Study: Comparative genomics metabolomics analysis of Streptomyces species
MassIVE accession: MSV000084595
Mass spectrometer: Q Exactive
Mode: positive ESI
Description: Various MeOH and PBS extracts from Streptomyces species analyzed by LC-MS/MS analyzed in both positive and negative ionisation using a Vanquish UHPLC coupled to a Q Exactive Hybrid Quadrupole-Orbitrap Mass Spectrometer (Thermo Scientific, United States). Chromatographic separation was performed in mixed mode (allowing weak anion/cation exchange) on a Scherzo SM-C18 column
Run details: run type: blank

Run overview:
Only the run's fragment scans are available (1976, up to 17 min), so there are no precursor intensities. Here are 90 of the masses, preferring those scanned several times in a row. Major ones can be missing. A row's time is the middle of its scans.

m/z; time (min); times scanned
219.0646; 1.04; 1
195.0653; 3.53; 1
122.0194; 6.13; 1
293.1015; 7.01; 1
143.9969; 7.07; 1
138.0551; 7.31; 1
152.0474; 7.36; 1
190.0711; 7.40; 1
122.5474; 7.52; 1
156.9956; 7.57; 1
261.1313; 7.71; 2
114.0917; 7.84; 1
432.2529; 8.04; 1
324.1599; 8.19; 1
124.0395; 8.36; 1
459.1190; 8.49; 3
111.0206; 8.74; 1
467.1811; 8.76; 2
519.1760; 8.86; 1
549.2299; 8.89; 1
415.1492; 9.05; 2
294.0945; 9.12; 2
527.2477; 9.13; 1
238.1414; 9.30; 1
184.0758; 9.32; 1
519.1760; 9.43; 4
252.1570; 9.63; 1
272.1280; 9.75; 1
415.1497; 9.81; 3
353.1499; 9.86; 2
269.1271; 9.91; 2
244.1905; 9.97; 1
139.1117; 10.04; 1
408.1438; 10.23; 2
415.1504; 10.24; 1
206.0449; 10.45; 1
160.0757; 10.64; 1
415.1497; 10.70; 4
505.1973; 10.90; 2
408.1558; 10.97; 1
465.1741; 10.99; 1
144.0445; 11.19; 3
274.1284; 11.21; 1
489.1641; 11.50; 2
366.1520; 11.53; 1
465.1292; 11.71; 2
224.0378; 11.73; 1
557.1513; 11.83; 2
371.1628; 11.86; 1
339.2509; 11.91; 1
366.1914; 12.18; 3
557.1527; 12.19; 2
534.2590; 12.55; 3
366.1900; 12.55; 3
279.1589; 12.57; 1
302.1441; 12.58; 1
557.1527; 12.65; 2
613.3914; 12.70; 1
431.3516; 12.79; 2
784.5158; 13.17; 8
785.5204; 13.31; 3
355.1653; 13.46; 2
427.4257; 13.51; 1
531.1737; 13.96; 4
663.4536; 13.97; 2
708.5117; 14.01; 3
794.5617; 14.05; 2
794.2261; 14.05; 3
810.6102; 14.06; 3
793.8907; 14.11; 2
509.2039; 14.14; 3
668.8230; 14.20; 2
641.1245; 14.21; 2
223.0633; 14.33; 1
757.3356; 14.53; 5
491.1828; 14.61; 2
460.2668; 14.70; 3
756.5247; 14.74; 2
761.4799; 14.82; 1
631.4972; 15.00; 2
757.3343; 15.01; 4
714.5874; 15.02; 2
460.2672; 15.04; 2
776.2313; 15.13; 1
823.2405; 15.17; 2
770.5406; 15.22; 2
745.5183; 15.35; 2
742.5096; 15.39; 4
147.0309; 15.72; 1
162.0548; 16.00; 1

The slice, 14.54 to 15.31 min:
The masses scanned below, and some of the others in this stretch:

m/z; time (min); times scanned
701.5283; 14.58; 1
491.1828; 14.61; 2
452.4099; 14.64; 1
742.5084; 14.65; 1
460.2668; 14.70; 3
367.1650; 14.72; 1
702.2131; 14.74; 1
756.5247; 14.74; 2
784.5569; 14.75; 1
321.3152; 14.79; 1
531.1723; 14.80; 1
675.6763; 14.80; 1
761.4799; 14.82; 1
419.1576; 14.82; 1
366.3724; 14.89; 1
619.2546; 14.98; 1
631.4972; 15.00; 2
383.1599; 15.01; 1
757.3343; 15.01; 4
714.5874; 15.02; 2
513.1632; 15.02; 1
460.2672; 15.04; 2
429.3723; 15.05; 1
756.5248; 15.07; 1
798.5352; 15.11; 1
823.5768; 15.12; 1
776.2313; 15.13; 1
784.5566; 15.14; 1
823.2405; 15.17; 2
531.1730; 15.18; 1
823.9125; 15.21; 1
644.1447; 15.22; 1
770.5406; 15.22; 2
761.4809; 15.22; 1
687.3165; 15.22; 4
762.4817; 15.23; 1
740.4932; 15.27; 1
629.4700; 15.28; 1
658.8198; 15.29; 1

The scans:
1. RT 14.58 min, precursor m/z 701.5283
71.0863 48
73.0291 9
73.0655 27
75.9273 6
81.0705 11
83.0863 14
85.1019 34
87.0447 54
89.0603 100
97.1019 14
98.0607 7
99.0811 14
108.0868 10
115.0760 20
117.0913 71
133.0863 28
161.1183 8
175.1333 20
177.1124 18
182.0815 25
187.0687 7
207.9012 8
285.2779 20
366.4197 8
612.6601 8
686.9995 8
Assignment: Low-mass fragments fit 133.0863 C6H13O3+, 117.0913 C6H13O2+, 115.0760 C6H11O2+, 99.0811 C6H11O+, 98.0607 C5H8NO+, 97.1019 C7H13+, 89.0603 C4H9O2+, 87.0447 C4H7O2+, 85.1019 C6H13+, 81.0705 C6H9+, 73.0655 C4H9O+, 73.0291 C3H5O2+, 71.0863 C5H11+. No confident formula. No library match.

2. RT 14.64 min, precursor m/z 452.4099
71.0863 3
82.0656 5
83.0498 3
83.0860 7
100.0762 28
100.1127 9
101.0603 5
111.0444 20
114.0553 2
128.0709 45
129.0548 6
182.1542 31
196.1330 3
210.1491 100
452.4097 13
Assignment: Tentative composition C28H54NO3+. Estimated probability 0.88.
Assigned peaks:
  m/z 452.4097 C28H54NO3+ precursor
  m/z 210.1491 C12H20NO2+
  m/z 182.1542 C11H20NO+
  m/z 129.0548 C6H9O3+
  m/z 128.0709 C6H10NO2+
  m/z 111.0444 C6H7O2+
  m/z 101.0603 C5H9O2+
  m/z 100.1127 C6H14N+
  m/z 100.0762 C5H10NO+
  m/z 83.0860 C6H11+
  m/z 82.0656 C5H8N+

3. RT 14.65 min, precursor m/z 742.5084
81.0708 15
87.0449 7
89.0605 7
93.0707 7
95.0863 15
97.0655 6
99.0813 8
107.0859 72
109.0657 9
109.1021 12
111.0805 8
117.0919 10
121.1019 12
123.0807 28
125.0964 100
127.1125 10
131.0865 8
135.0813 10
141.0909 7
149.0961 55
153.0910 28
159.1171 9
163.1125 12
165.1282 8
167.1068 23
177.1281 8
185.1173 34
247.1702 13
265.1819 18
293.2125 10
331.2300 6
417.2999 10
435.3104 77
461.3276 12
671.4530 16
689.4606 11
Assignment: Nigericin, COC1CC(CC2CCC(C)C(C(C)C(=O)O)O2)OC2(OC(C)(C3CCC(C)(C4OC(C5OC(O)(CO)C(C)CC5C)CC4C)O3)CC2C)C1C or a close isomer (C40H68O11, [M+NH4]+). Estimated probability 0.92.
Candidates for C40H68O11 [M+NH4]+, with the chance of each:
  0.20 Nigericin, COC1CC(CC2CCC(C)C(C(C)C(=O)O)O2)OC2(OC(C)(C3CCC(C)(C4OC(C5OC(O)(CO)C(C)CC5C)CC4C)O3)CC2C)C1C
  0.06 Abierixin, COC1CC(CC(O)CCC(C)C=C(C)C(=O)O)OC2(OC(C)(C3CCC(C)(C4OC(C5OC(O)(CO)C(C)CC5C)CC4C)O3)CC2C)C1C
  0.04 COC(=O)C(C)C1OC(CC2CC(O)C(C)C3(O2)OC(C)(C2CCC(C)(C4OC(C5OC(O)(CO)C(C)CC5C)CC4C)O2)CC3C)CCC1C (in silico)
  0.70 none of these
Assigned peaks:
  m/z 671.4530 C40H63O8+
  m/z 461.3276 C28H45O5+
  m/z 435.3104 C26H43O5+
  m/z 417.2999 C26H41O4+
  m/z 293.2125 C18H29O3+
  m/z 247.1702 C16H23O2+
  m/z 185.1173 C10H17O3+
  m/z 177.1281 C12H17O+
  m/z 167.1068 C10H15O2+
  m/z 165.1282 C11H17O+
  m/z 163.1125 C11H15O+
  m/z 159.1171 C12H15+
  m/z 153.0910 C9H13O2+
  m/z 149.0961 C10H13O+
  m/z 141.0909 C8H13O2+
  m/z 135.0813 C9H11O+
  m/z 131.0865 C10H11+
  m/z 127.1125 C8H15O+
  m/z 125.0964 C8H13O+
  m/z 123.0807 C8H11O+
  m/z 121.1019 C9H13+
  m/z 117.0919 C6H13O2+
  m/z 111.0805 C7H11O+
  m/z 109.1021 C8H13+
  m/z 109.0657 C7H9O+
  m/z 107.0859 C8H11+
  m/z 99.0813 C6H11O+
  m/z 97.0655 C6H9O+
  m/z 95.0863 C7H11+
  m/z 93.0707 C7H9+
  m/z 87.0449 C4H7O2+
  m/z 81.0708 C6H9+

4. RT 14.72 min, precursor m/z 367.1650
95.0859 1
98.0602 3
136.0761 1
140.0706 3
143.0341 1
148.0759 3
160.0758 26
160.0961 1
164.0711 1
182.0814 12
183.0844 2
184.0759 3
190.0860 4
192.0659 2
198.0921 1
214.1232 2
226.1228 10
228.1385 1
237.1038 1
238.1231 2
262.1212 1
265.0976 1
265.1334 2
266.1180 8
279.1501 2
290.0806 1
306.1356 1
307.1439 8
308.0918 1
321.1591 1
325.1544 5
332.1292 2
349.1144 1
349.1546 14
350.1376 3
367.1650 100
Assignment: Likely formula C21H22N2O4 ([M+H]+, ion C21H23N2O4+). Estimated probability 0.94.
Candidates for C21H22N2O4 [M+H]+, with the chance of each:
  0.23 Speradine a, CC(=O)C1=C(O)C2C3C4C(=O)N(C)c5cccc(c54)CC3C(C)(C)N2C1=O
  0.77 none of these
Assigned peaks:
  m/z 367.1650 C21H23N2O4+ precursor
  m/z 349.1546 C21H21N2O3+ loss of H2O
  m/z 332.1292 C21H18NO3+ loss of H2O + NH3
  m/z 308.0918 C18H14NO4+ loss of C3H9N
  m/z 307.1439 C19H19N2O2+ loss of C2H4O2
  m/z 279.1501 C18H19N2O+ loss of C3H4O3
  m/z 266.1180 C17H16NO2+
  m/z 265.1334 C17H17N2O+
  m/z 238.1231 C16H16NO+
  m/z 237.1038 C15H13N2O+
  m/z 228.1385 C15H18NO+
  m/z 226.1228 C15H16NO+
  m/z 214.1232 C14H16NO+
  m/z 192.0659 C10H10NO3+
  m/z 190.0860 C11H12NO2+
  m/z 184.0759 C12H10NO+
  m/z 182.0814 C9H12NO3+
  m/z 160.0758 C10H10NO+
  m/z 148.0759 C9H10NO+
  m/z 140.0706 C7H10NO2+
  m/z 98.0602 C5H8NO+

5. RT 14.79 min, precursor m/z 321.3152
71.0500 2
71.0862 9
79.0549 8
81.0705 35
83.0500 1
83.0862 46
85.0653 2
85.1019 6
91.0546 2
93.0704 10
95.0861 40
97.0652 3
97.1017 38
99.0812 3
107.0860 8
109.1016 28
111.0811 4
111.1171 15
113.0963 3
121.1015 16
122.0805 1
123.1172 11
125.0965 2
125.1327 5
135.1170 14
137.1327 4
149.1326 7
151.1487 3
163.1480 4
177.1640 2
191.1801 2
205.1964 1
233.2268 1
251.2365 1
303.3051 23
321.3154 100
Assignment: Composition C22H41O+; not identified further. Estimated probability 1.00. Class: Fatty Acyls. May be an in-source fragment.
Assigned peaks:
  m/z 321.3154 C22H41O+ precursor
  m/z 303.3051 C22H39+ loss of H2O
  m/z 177.1640 C13H21+
  m/z 163.1480 C12H19+
  m/z 151.1487 C11H19+
  m/z 149.1326 C11H17+
  m/z 137.1327 C10H17+
  m/z 135.1170 C10H15+
  m/z 125.1327 C9H17+
  m/z 125.0965 C8H13O+
  m/z 123.1172 C9H15+
  m/z 121.1015 C9H13+
  m/z 113.0963 C7H13O+
  m/z 111.1171 C8H15+
  m/z 111.0811 C7H11O+
  m/z 109.1016 C8H13+
  m/z 107.0860 C8H11+
  m/z 99.0812 C6H11O+
  m/z 97.1017 C7H13+
  m/z 97.0652 C6H9O+
  m/z 95.0861 C7H11+
  m/z 93.0704 C7H9+
  m/z 85.1019 C6H13+
  m/z 83.0862 C6H11+
  m/z 81.0705 C6H9+
  m/z 79.0549 C6H7+
  m/z 71.0862 C5H11+
  m/z 71.0500 C4H7O+

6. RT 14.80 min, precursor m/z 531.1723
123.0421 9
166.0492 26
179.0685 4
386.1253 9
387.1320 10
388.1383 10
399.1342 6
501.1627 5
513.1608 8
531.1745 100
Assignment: Formula only (level 4): ion C23H22F3N8O4+; adduct uncertain.
Assigned peaks:
  m/z 531.1745 C23H22F3N8O4+ precursor
  m/z 513.1608 C23H20F3N8O3+ loss of H2O
  m/z 501.1627 C22H20F3N8O3+ loss of CH2O
  m/z 386.1253 C21H16N5O3+

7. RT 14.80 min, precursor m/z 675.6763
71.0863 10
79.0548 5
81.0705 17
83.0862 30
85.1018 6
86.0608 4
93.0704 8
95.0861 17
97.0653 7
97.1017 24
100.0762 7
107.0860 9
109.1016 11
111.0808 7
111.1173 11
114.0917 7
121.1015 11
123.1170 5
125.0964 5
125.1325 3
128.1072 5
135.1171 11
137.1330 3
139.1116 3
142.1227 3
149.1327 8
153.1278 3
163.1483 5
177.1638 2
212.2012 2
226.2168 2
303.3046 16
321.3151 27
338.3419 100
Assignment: Composition C44H87N2O2+; not identified further. Estimated probability 0.99. Class: Fatty Acyls.
Assigned peaks:
  m/z 338.3419 C22H44NO+
  m/z 321.3151 C22H41O+
  m/z 303.3046 C22H39+
  m/z 163.1483 C12H19+
  m/z 149.1327 C11H17+
  m/z 135.1171 C10H15+
  m/z 128.1072 C7H14NO+
  m/z 125.0964 C8H13O+
  m/z 123.1170 C9H15+
  m/z 121.1015 C9H13+
  m/z 114.0917 C6H12NO+
  m/z 111.1173 C8H15+
  m/z 111.0808 C7H11O+
  m/z 109.1016 C8H13+
  m/z 107.0860 C8H11+
  m/z 100.0762 C5H10NO+
  m/z 97.1017 C7H13+
  m/z 97.0653 C6H9O+
  m/z 95.0861 C7H11+
  m/z 93.0704 C7H9+
  m/z 86.0608 C4H8NO+
  m/z 85.1018 C6H13+
  m/z 83.0862 C6H11+
  m/z 81.0705 C6H9+
  m/z 79.0548 C6H7+
  m/z 71.0863 C5H11+

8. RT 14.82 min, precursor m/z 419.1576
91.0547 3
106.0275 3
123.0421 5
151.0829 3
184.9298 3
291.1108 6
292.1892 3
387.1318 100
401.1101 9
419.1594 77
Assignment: Tentative composition C22H24N2NaO5+. Estimated probability 0.55.
Assigned peaks:
  m/z 419.1594 C22H24N2NaO5+ precursor
  m/z 387.1318 C21H20N2NaO4+ loss of CH4O
  m/z 291.1108 C16H16N2NaO2+
  m/z 123.0421 C5H8NaO2+

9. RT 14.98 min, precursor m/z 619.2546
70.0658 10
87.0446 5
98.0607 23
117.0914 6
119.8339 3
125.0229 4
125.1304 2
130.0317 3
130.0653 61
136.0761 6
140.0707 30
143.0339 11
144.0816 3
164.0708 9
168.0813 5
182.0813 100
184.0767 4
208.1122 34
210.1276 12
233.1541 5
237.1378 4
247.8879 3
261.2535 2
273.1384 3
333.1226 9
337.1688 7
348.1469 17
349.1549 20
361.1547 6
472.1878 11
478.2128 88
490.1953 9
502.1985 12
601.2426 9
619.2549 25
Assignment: Formula only (level 4): C29H31FN10O5, [M+H]+.
Assigned peaks:
  m/z 619.2549 C29H32FN10O5+ precursor
  m/z 601.2426 C29H30FN10O4+ loss of H2O
  m/z 490.1953 C23H24N9O4+
  m/z 337.1688 C16H22FN4O3+
  m/z 233.1541 C15H21O2+
  m/z 210.1276 C15H16N+
  m/z 208.1122 C15H14N+
  m/z 182.0813 C9H12NO3+
  m/z 168.0813 C12H10N+
  m/z 164.0708 C9H10NO2+
  m/z 143.0339 C6H7O4+
  m/z 140.0707 C7H10NO2+
  m/z 136.0761 C8H10NO+
  m/z 130.0653 C9H8N+
  m/z 117.0914 C6H13O2+
  m/z 98.0607 C5H8NO+
  m/z 87.0446 C4H7O2+
  m/z 70.0658 C4H8N+

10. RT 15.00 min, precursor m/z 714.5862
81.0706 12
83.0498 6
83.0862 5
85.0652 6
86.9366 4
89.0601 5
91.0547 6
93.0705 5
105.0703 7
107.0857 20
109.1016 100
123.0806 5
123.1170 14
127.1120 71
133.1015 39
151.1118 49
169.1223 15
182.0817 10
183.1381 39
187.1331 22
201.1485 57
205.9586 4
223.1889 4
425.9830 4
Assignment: Likely formula C41H76O8 ([M+NH4]+, ion C41H80NO8+). Estimated probability 0.88.
Assigned peaks:
  m/z 201.1485 C11H21O3+
  m/z 187.1331 C10H19O3+
  m/z 183.1381 C11H19O2+
  m/z 182.0817 C9H12NO3+
  m/z 169.1223 C10H17O2+
  m/z 151.1118 C10H15O+
  m/z 133.1015 C10H13+
  m/z 127.1120 C8H15O+
  m/z 123.1170 C9H15+
  m/z 123.0806 C8H11O+
  m/z 109.1016 C8H13+
  m/z 107.0857 C8H11+
  m/z 105.0703 C8H9+
  m/z 93.0705 C7H9+
  m/z 91.0547 C7H7+
  m/z 85.0652 C5H9O+
  m/z 83.0862 C6H11+
  m/z 83.0498 C5H7O+
  m/z 81.0706 C6H9+

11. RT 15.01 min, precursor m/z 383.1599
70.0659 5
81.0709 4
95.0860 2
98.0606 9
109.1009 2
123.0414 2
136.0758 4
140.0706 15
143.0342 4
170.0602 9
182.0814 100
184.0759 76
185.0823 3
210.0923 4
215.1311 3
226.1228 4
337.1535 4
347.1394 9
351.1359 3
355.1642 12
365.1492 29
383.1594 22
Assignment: C21H23N2O5+ fits the precursor's mass; [M+H]+ of C21H22N2O5. Structure not assigned.
Assigned peaks:
  m/z 383.1594 C21H23N2O5+ precursor
  m/z 347.1394 C21H19N2O3+ loss of 2 H2O
  m/z 226.1228 C15H16NO+
  m/z 184.0759 C12H10NO+
  m/z 182.0814 C9H12NO3+
  m/z 170.0602 C11H8NO+
  m/z 140.0706 C7H10NO2+
  m/z 98.0606 C5H8NO+
  m/z 81.0709 C6H9+
  m/z 70.0659 C4H8N+

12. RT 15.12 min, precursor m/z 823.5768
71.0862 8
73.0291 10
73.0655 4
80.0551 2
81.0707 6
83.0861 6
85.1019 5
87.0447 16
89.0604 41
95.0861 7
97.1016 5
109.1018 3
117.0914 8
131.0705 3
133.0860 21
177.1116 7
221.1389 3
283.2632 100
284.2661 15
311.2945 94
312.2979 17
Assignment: Low-mass fragments fit 133.0860 C6H13O3+, 117.0914 C6H13O2+, 97.1016 C7H13+, 95.0861 C7H11+, 89.0604 C4H9O2+, 87.0447 C4H7O2+, 85.1019 C6H13+, 83.0861 C6H11+, 81.0707 C6H9+, 73.0291 C3H5O2+, 71.0862 C5H11+. No confident formula. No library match.

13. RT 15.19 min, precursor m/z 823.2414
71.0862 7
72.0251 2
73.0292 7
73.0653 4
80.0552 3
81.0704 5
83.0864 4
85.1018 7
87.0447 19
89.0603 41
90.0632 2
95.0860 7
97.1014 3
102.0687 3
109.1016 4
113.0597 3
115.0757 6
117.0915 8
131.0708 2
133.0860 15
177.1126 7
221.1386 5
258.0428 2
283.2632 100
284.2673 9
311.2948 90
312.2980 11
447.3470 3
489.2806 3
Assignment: Low-mass fragments fit 133.0860 C6H13O3+, 117.0915 C6H13O2+, 115.0757 C6H11O2+, 95.0860 C7H11+, 89.0603 C4H9O2+, 87.0447 C4H7O2+, 85.1018 C6H13+, 73.0292 C3H5O2+, 71.0862 C5H11+. No confident formula. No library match.

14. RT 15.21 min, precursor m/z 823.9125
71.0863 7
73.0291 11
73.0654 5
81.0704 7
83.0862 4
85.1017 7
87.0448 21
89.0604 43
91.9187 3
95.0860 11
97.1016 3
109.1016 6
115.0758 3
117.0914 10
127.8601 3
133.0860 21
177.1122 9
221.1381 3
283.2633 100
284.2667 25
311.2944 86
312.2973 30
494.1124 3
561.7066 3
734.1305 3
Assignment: Low-mass fragments fit 133.0860 C6H13O3+, 117.0914 C6H13O2+, 109.1016 C8H13+, 95.0860 C7H11+, 89.0604 C4H9O2+, 87.0448 C4H7O2+, 85.1017 C6H13+, 81.0704 C6H9+, 73.0654 C4H9O+, 73.0291 C3H5O2+, 71.0863 C5H11+. No confident formula. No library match.

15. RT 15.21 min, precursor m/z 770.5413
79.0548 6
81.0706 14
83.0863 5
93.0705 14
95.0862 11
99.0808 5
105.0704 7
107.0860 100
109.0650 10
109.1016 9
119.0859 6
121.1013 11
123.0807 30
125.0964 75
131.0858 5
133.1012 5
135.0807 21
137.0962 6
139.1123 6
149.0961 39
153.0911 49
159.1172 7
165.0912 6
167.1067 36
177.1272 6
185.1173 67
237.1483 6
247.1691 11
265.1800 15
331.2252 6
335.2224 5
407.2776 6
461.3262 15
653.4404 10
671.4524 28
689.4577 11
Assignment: Likely formula C42H72O11 ([M+NH4]+, ion C42H76NO11+). Estimated probability 0.98.
Assigned peaks:
  m/z 671.4524 C40H63O8+
  m/z 461.3262 C28H45O5+
  m/z 335.2224 C20H31O4+
  m/z 265.1800 C16H25O3+
  m/z 247.1691 C16H23O2+
  m/z 237.1483 C14H21O3+
  m/z 185.1173 C10H17O3+
  m/z 177.1272 C12H17O+
  m/z 167.1067 C10H15O2+
  m/z 165.0912 C10H13O2+
  m/z 159.1172 C12H15+
  m/z 153.0911 C9H13O2+
  m/z 149.0961 C10H13O+
  m/z 139.1123 C9H15O+
  m/z 137.0962 C9H13O+
  m/z 135.0807 C9H11O+
  m/z 133.1012 C10H13+
  m/z 131.0858 C10H11+
  m/z 125.0964 C8H13O+
  m/z 123.0807 C8H11O+
  m/z 121.1013 C9H13+
  m/z 119.0859 C9H11+
  m/z 109.1016 C8H13+
  m/z 109.0650 C7H9O+
  m/z 107.0860 C8H11+
  m/z 105.0704 C8H9+
  m/z 99.0808 C6H11O+
  m/z 95.0862 C7H11+
  m/z 93.0705 C7H9+
  m/z 83.0863 C6H11+
  m/z 81.0706 C6H9+
  m/z 79.0548 C6H7+

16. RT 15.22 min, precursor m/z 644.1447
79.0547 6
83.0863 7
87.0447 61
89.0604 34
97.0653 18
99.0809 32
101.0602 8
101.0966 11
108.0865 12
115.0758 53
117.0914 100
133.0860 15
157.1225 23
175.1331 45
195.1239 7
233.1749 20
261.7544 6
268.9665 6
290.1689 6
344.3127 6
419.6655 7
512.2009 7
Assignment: Formula candidates: C26H30NO18+, score 0.76. If C26H30NO18+: fragments: 195.1239 C8H19O5+, 175.1331 C9H19O3+, 157.1225 C9H17O2+, 133.0860 C6H13O3+, 117.0914 C6H13O2+, 115.0758 C6H11O2+, 101.0966 C6H13O+, 101.0602 C5H9O2+, 99.0809 C6H11O+, 97.0653 C6H9O+, 89.0604 C4H9O2+, 87.0447 C4H7O2+, 83.0863 C6H11+, 79.0547 C6H7+. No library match.

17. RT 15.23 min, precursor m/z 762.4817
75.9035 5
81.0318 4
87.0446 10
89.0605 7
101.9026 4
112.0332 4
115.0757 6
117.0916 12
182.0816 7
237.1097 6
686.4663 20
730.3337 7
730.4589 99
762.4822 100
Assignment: Tentative composition C41H70NaO11+. The selected precursor is its M+1 isotope peak.

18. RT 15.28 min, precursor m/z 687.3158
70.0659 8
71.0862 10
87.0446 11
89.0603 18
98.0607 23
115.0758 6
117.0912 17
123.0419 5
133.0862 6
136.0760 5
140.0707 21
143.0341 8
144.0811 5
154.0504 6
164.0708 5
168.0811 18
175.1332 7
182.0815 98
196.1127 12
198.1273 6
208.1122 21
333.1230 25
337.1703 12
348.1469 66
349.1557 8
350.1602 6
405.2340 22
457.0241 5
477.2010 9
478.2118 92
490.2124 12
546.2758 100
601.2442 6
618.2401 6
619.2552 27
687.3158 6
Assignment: Precursor loses C5H8 to 619.2552. Low-mass fragments fit 154.0504 C7H8NO3+, 144.0811 C10H10N+, 143.0341 C6H7O4+, 140.0707 C7H10NO2+, 136.0760 C8H10NO+, 133.0862 C6H13O3+, 117.0912 C6H13O2+, 115.0758 C6H11O2+, 98.0607 C5H8NO+, 89.0603 C4H9O2+, 87.0446 C4H7O2+, 71.0862 C5H11+, 70.0659 C4H8N+. No confident formula. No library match.

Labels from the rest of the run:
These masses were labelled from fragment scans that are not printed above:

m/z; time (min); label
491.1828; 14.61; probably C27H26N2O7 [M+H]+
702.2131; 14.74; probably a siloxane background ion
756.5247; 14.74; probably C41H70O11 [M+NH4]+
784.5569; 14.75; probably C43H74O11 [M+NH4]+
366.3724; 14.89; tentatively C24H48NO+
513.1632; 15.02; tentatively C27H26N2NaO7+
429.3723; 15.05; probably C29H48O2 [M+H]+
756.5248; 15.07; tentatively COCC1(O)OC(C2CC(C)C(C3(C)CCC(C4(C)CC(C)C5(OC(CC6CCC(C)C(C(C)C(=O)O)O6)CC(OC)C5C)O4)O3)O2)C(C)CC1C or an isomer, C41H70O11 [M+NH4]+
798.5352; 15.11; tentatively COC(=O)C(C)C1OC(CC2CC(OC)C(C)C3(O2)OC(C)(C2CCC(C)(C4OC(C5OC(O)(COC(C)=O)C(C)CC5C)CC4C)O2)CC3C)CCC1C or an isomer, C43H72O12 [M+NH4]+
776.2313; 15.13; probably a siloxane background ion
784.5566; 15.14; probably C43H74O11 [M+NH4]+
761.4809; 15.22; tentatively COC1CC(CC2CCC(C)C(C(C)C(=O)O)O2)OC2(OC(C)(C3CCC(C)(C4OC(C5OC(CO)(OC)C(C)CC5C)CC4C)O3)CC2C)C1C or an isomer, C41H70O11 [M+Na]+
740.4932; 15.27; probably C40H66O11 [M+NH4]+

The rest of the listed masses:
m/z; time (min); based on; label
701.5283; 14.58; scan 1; unknown
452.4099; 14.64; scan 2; tentatively C28H54NO3+
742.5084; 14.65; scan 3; Nigericin or an isomer, C40H68O11 [M+NH4]+
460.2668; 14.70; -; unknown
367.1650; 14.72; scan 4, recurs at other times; probably C21H22N2O4 [M+H]+ (perhaps background, or a peak's tail)
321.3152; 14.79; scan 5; C22H41O+
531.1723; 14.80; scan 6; C23H22F3N8O4+
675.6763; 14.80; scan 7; C44H87N2O2+
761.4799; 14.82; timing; probably [M+Na]+ of the molecule that gives 756.5247 (C41H70O11)
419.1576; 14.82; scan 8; tentatively C22H24N2NaO5+
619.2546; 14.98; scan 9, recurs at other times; probably C29H31FN10O5 [M+H]+ (perhaps background, or a peak's tail)
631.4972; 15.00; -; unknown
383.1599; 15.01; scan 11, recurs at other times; probably C21H22N2O5 [M+H]+ (perhaps background, or a peak's tail)
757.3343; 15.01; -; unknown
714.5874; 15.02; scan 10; probably C41H76O8 [M+NH4]+
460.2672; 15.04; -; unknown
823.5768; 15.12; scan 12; unknown
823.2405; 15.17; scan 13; unknown
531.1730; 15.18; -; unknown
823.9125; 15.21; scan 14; unknown
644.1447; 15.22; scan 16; unknown
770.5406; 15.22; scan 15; probably C42H72O11 [M+NH4]+
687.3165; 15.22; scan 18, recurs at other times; unknown (perhaps background, or a peak's tail)
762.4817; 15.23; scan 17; perhaps an isotope peak of C41H70NaO11+
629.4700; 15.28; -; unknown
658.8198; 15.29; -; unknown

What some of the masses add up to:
- At 14.74 min, 2 masses probably come from one molecule, C41H70O11: 756.5247 [M+NH4]+ and 761.4799 [M+Na]+.